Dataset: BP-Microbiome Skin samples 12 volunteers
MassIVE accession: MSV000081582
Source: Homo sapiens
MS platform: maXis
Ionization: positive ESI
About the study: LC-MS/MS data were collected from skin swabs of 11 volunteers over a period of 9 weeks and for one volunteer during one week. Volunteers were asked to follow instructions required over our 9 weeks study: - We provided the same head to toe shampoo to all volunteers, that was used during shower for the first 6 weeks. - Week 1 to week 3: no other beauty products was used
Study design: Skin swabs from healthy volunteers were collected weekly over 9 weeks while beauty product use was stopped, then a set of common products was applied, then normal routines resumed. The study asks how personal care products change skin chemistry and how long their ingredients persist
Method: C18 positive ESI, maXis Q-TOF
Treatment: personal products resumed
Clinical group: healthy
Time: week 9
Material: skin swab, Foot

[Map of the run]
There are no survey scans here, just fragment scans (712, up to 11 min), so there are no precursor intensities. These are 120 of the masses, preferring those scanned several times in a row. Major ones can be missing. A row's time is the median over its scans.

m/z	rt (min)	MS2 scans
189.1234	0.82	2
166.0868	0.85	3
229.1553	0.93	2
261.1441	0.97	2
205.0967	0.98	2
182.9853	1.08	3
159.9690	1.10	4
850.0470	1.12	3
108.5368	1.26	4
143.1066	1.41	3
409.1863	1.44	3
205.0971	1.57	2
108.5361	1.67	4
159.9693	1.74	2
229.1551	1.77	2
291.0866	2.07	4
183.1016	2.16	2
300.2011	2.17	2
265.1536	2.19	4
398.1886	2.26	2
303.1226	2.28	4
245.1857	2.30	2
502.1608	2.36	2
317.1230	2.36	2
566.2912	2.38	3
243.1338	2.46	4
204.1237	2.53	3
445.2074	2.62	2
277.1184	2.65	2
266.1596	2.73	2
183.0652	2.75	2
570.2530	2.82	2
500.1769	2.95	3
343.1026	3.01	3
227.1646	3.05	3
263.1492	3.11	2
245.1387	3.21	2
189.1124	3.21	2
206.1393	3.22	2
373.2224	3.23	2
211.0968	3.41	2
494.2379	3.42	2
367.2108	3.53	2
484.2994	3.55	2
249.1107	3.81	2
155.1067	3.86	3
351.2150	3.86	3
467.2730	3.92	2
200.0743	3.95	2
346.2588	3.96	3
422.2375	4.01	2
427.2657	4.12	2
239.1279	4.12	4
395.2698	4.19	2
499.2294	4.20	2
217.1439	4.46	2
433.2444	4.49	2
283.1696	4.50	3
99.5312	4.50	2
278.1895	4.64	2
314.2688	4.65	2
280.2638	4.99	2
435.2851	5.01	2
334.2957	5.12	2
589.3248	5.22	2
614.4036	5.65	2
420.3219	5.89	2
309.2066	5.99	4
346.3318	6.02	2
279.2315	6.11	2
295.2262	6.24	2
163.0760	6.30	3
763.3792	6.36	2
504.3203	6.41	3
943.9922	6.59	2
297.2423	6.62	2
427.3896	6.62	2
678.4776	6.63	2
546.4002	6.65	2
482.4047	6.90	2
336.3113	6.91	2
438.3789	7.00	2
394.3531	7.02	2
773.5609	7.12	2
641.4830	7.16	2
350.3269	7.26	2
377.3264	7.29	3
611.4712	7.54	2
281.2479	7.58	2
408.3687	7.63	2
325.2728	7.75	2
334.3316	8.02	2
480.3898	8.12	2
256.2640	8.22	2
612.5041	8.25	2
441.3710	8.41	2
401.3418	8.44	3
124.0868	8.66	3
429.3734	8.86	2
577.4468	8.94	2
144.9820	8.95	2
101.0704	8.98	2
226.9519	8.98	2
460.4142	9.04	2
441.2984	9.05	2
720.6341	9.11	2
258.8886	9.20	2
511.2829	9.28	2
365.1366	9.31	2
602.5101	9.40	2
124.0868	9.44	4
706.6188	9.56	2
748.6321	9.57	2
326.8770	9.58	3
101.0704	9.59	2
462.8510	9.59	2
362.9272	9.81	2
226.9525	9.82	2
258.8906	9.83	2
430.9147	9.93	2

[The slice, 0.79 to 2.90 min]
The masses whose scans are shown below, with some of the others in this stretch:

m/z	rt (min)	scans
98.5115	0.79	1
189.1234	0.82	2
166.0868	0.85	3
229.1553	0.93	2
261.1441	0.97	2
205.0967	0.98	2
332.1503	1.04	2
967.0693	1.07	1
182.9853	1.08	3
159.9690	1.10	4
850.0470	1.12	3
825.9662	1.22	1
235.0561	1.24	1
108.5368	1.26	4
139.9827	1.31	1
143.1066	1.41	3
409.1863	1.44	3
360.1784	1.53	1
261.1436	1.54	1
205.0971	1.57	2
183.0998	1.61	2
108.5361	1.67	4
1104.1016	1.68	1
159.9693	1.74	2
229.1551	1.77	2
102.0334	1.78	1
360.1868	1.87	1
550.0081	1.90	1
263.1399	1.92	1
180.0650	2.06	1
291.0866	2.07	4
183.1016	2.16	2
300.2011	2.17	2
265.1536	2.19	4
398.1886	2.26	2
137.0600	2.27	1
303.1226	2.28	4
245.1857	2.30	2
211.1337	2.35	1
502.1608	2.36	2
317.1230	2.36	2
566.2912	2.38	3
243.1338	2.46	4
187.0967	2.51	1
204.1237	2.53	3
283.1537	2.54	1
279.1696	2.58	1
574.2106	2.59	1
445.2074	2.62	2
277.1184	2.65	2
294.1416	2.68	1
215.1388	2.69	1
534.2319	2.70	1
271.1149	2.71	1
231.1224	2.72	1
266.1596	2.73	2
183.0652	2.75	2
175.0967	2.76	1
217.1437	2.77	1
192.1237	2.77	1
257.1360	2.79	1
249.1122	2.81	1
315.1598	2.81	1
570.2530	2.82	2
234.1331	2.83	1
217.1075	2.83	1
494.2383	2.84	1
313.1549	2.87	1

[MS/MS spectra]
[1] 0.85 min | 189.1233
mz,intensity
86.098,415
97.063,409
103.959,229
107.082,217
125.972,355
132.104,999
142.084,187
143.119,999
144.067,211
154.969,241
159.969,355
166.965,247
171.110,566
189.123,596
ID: C8H17N2O3+; most likely C8H16N2O3 as [M+H]+. No structure assigned. Much of the strong signal is not assigned to this ion.

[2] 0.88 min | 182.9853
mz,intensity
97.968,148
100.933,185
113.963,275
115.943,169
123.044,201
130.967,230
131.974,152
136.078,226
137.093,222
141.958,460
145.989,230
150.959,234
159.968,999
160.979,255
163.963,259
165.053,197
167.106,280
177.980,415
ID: Reads as inorganic or metal-containing ion. A better scan would help confirm this. (p = 0.78)

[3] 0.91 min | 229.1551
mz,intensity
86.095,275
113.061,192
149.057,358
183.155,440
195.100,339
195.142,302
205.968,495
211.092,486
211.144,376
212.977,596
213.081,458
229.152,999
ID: Tentative composition C11H21N2O3+. This spectrum alone may not be enough to confirm it. Much of the strong signal is not assigned to this ion.

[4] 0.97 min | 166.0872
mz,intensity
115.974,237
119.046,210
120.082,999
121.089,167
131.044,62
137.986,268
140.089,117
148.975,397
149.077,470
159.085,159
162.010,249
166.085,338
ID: C9H12NO2+; most likely C9H11NO2 as [M+H]+. No structure assigned. Much of the strong signal is not assigned to this ion.

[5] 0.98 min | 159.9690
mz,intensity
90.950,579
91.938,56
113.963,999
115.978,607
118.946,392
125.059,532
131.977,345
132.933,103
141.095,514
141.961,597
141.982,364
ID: Precursor loses CO2 to 115.978, CH2O2 to 113.963.

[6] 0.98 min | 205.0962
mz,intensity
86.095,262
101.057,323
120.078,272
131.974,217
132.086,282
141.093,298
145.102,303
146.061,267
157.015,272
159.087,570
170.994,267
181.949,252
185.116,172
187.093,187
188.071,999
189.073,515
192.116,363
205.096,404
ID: Tentative composition C11H13N2O2+. Much of the strong signal is not assigned to this ion.

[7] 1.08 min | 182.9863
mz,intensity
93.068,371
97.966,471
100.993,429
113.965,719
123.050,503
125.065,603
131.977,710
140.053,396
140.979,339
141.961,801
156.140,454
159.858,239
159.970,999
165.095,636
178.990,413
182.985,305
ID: Reads as inorganic or metal-containing ion. A better scan would help confirm this. (p = 0.78)

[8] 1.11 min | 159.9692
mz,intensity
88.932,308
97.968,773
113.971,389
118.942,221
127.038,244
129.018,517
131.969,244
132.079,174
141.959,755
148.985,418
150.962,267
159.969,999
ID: Tentative composition C4H2NO4S+. A better scan would help confirm this. Much of the strong signal is not assigned to this ion.

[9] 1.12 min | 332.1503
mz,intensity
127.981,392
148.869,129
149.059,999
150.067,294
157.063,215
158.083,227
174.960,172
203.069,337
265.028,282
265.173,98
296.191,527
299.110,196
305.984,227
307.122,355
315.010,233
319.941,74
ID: Tentative composition C18H22NO5+. A better scan would help confirm this. Much of the strong signal is not assigned to this ion.

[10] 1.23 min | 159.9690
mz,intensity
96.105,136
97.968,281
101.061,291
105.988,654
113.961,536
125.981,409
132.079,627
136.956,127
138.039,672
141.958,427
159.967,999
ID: Precursor loses H2O to 141.958, H2S to 125.981.

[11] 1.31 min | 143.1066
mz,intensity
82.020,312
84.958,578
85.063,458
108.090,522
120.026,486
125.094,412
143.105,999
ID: Tentative composition C8H15O2+. Much of the strong signal is not assigned to this ion.

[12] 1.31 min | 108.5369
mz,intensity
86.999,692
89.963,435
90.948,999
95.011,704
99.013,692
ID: Reads as inorganic or metal-containing ion. A better scan would help confirm this. (p = 0.78)

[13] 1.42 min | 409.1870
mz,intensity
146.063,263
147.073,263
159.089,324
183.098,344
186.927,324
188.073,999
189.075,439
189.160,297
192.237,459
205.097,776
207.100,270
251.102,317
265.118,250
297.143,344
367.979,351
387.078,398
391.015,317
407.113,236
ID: Tentative composition C22H25N4O4+. This ion alone may not settle the call. Much of the strong signal is not assigned to this ion.

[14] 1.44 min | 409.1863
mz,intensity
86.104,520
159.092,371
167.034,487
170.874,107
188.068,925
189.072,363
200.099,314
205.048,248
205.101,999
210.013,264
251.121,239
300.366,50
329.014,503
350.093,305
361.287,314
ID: Tentative composition C22H25N4O4+. A better scan would help confirm this. (p = 0.75).
Assigned peaks:
  159.092 = C10H11N2+
  188.068 = C6H10N3O4+
  205.101 = C16H13+

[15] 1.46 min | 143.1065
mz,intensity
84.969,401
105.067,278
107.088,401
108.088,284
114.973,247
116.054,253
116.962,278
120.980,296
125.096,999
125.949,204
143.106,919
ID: C8H15O2+; most likely C8H14O2 as [M+H]+. No structure assigned.

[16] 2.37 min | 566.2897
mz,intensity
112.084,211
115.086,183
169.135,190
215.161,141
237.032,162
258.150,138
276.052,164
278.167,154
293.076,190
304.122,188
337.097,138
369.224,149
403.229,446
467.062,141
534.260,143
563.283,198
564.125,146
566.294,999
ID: Precursor loses CH4O to 534.260. Fragments with one fitting formula: 169.135 C9H17N2O+, 115.086 C5H11N2O+.

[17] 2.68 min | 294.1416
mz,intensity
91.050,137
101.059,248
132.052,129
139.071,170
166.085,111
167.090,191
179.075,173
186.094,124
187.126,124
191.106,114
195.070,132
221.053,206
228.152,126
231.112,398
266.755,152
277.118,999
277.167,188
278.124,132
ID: Candidate ion formulas, none certain: C12H21N3NaO4+ 0.09.

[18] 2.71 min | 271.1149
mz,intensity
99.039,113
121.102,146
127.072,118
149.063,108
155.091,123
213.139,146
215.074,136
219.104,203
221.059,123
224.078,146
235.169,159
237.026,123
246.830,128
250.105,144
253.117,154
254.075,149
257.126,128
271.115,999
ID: Tentative composition C11H20NaO6+. This ion alone may not settle the call. Much of the strong signal is not assigned to this ion.

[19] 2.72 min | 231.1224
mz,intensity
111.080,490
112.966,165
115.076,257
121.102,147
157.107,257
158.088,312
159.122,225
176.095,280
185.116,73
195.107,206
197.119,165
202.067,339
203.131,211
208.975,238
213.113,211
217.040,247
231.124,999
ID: Tentative composition C11H19O5+. A better scan would help confirm this.

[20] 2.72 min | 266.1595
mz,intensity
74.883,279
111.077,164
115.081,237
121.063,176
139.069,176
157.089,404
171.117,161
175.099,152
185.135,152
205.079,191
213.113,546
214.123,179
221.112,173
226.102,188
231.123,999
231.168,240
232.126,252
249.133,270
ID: Tentative composition C11H24NO6+. Much of the strong signal is not assigned to this ion.

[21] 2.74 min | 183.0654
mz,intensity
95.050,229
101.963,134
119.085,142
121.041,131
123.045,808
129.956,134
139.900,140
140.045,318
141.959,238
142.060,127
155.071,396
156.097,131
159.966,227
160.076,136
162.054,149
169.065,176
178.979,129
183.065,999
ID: [M+H]+ of C9H10O4; a weak lead is Syringaldehyde, COc1cc(C=O)cc(OC)c1O or something close to it.

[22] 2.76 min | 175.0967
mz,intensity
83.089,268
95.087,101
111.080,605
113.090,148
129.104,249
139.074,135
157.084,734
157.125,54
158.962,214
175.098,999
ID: Precursor loses CH2O2 + H2O to 111.080. Fragments with one fitting formula: 129.104 C6H13N2O+.

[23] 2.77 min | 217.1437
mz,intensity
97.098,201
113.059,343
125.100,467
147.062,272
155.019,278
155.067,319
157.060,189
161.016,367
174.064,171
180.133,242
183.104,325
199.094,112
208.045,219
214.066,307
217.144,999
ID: Tentative composition C11H21O4+. This spectrum alone may not be enough to confirm it. Much of the strong signal is not assigned to this ion.

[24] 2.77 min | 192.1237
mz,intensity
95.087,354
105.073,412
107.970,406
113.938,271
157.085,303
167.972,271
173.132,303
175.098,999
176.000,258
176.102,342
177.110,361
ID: Tentative composition C8H18NO4+. Much of the strong signal is not assigned to this ion.

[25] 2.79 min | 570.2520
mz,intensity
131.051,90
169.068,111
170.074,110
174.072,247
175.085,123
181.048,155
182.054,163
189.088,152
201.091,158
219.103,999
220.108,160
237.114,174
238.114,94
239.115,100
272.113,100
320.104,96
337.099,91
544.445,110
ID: Tentative composition C27H40NO12+. (p = 0.65).
Structure candidates for C27H36O12 [M+NH4]+, most likely first:
  COc1cc2c(cc1O)C(c1cc(OC)c(O)c(OC)c1)C(CO)C(COC1OC(CO)C(O)C(O)C1O)C2, p=0.13
  5'-Methoxyisolariciresinol 3alpha-O-beta-glucopyranoside, COc1cc2c(cc1O)C(c1cc(OC)c(O)c(OC)c1)C(COC1OC(CO)C(O)C(O)C1O)C(CO)C2, p=0.09
  other, p=0.78
Assigned peaks:
  181.048 = C9H9O4+
  201.091 = C13H13O2+
  219.103 = C13H15O3+
  272.113 = C12H18NO6+

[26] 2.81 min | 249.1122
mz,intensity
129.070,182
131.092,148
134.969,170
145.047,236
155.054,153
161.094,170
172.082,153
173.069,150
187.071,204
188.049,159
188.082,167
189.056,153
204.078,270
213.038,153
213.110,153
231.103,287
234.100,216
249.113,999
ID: Tentative composition C14H17O4+. Much of the strong signal is not assigned to this ion.

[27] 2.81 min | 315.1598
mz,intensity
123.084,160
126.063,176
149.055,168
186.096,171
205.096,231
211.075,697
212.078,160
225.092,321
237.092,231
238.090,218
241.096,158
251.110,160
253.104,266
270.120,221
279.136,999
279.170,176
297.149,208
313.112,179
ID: C19H23O4+; most likely C19H22O4 as [M+H]+. No structure assigned. Much of the strong signal is not assigned to this ion.

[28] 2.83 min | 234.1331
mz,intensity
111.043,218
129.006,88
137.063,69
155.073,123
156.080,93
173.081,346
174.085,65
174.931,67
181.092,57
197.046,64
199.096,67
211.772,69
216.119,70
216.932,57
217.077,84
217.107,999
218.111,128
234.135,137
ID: Composition C10H20NO5+; not identified further. A better scan would help confirm this. (p = 0.97).
Assigned peaks:
  111.043 = C6H7O2+
  173.081 = C8H13O4+ (C2H7NO lost)
  199.096 = C10H15O4+ (H2O + NH3 lost)
  217.107 = C10H17O5+ (NH3 lost)
  234.135 = C10H20NO5+ (precursor)

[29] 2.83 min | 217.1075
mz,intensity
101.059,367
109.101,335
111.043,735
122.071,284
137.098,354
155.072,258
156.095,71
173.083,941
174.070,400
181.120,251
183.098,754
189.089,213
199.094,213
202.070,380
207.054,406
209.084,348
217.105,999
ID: Composition C10H17O5+; not identified further. A better scan would help confirm this.

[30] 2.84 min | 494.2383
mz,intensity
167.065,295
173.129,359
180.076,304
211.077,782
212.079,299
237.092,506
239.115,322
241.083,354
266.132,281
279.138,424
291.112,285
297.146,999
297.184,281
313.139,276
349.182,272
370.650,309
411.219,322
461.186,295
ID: Tentative composition C25H36NO9+. A better scan would help confirm this. (p = 0.79).
Assigned peaks:
  237.092 = C16H13O2+
  297.146 = C19H21O3+
  297.184 = C20H25O2+

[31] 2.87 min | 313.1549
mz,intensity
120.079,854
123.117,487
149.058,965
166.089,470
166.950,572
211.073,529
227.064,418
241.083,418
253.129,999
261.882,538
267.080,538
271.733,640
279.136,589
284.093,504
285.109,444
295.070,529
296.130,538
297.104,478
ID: Tentative composition C18H21N2O3+. Much of the strong signal is not assigned to this ion.

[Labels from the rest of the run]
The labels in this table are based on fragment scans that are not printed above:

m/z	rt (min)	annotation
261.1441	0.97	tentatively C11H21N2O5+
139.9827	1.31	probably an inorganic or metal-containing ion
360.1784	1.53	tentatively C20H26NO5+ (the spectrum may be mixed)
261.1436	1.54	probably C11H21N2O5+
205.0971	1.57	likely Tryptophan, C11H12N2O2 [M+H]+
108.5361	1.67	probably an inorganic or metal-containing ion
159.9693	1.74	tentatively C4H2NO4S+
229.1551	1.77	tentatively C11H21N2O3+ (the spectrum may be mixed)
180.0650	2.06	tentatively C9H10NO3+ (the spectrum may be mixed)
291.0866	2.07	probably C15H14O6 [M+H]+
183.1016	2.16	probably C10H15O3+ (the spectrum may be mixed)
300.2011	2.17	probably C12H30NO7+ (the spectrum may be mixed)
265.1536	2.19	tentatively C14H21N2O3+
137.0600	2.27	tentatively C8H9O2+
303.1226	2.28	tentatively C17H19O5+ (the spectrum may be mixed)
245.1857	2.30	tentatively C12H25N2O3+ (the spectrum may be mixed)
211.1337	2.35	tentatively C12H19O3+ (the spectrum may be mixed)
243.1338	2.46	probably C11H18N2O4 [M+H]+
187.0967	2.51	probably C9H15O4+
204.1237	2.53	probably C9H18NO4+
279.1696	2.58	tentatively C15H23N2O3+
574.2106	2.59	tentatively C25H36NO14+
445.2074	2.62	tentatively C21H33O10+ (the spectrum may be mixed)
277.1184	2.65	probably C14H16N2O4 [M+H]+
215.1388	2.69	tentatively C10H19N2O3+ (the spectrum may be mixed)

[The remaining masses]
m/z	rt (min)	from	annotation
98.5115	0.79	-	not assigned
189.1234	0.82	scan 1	probably C8H16N2O3 [M+H]+ (the spectrum may be mixed)
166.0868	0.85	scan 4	probably C9H11NO2 [M+H]+ (the spectrum may be mixed)
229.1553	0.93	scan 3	tentatively C11H21N2O3+ (the spectrum may be mixed)
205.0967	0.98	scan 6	tentatively C11H13N2O2+ (the spectrum may be mixed)
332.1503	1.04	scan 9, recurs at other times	tentatively C18H22NO5+ (the spectrum may be mixed) (perhaps background, or a peak's tail)
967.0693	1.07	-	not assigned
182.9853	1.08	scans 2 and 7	probably an inorganic or metal-containing ion
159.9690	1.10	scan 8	tentatively C4H2NO4S+ (the spectrum may be mixed)
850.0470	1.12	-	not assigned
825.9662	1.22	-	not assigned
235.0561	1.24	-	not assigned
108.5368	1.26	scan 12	probably an inorganic or metal-containing ion
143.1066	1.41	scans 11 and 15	probably C8H14O2 [M+H]+
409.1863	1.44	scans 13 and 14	tentatively C22H25N4O4+ (the spectrum may be mixed)
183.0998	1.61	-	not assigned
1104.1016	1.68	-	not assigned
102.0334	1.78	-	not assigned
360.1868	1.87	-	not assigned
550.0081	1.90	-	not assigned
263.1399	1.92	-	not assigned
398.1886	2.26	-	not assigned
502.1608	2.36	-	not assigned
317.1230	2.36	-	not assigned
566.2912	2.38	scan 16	not assigned
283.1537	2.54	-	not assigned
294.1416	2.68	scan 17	not assigned
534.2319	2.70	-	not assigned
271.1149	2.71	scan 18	tentatively C11H20NaO6+ (the spectrum may be mixed)
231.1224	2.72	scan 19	tentatively C11H19O5+
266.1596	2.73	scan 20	tentatively C11H24NO6+ (the spectrum may be mixed)
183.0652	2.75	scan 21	tentatively Syringaldehyde or an isomer, C9H10O4 [M+H]+
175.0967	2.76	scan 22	not assigned
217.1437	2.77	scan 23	tentatively C11H21O4+ (the spectrum may be mixed)
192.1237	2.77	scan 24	tentatively C8H18NO4+ (the spectrum may be mixed)
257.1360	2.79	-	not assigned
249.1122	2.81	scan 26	tentatively C14H17O4+ (the spectrum may be mixed)
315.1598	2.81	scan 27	probably C19H22O4 [M+H]+ (the spectrum may be mixed)
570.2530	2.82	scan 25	tentatively C27H40NO12+
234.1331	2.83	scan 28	probably C10H20NO5+
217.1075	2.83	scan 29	probably C10H17O5+
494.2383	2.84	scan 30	tentatively C25H36NO9+
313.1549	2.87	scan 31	tentatively C18H21N2O3+ (the spectrum may be mixed)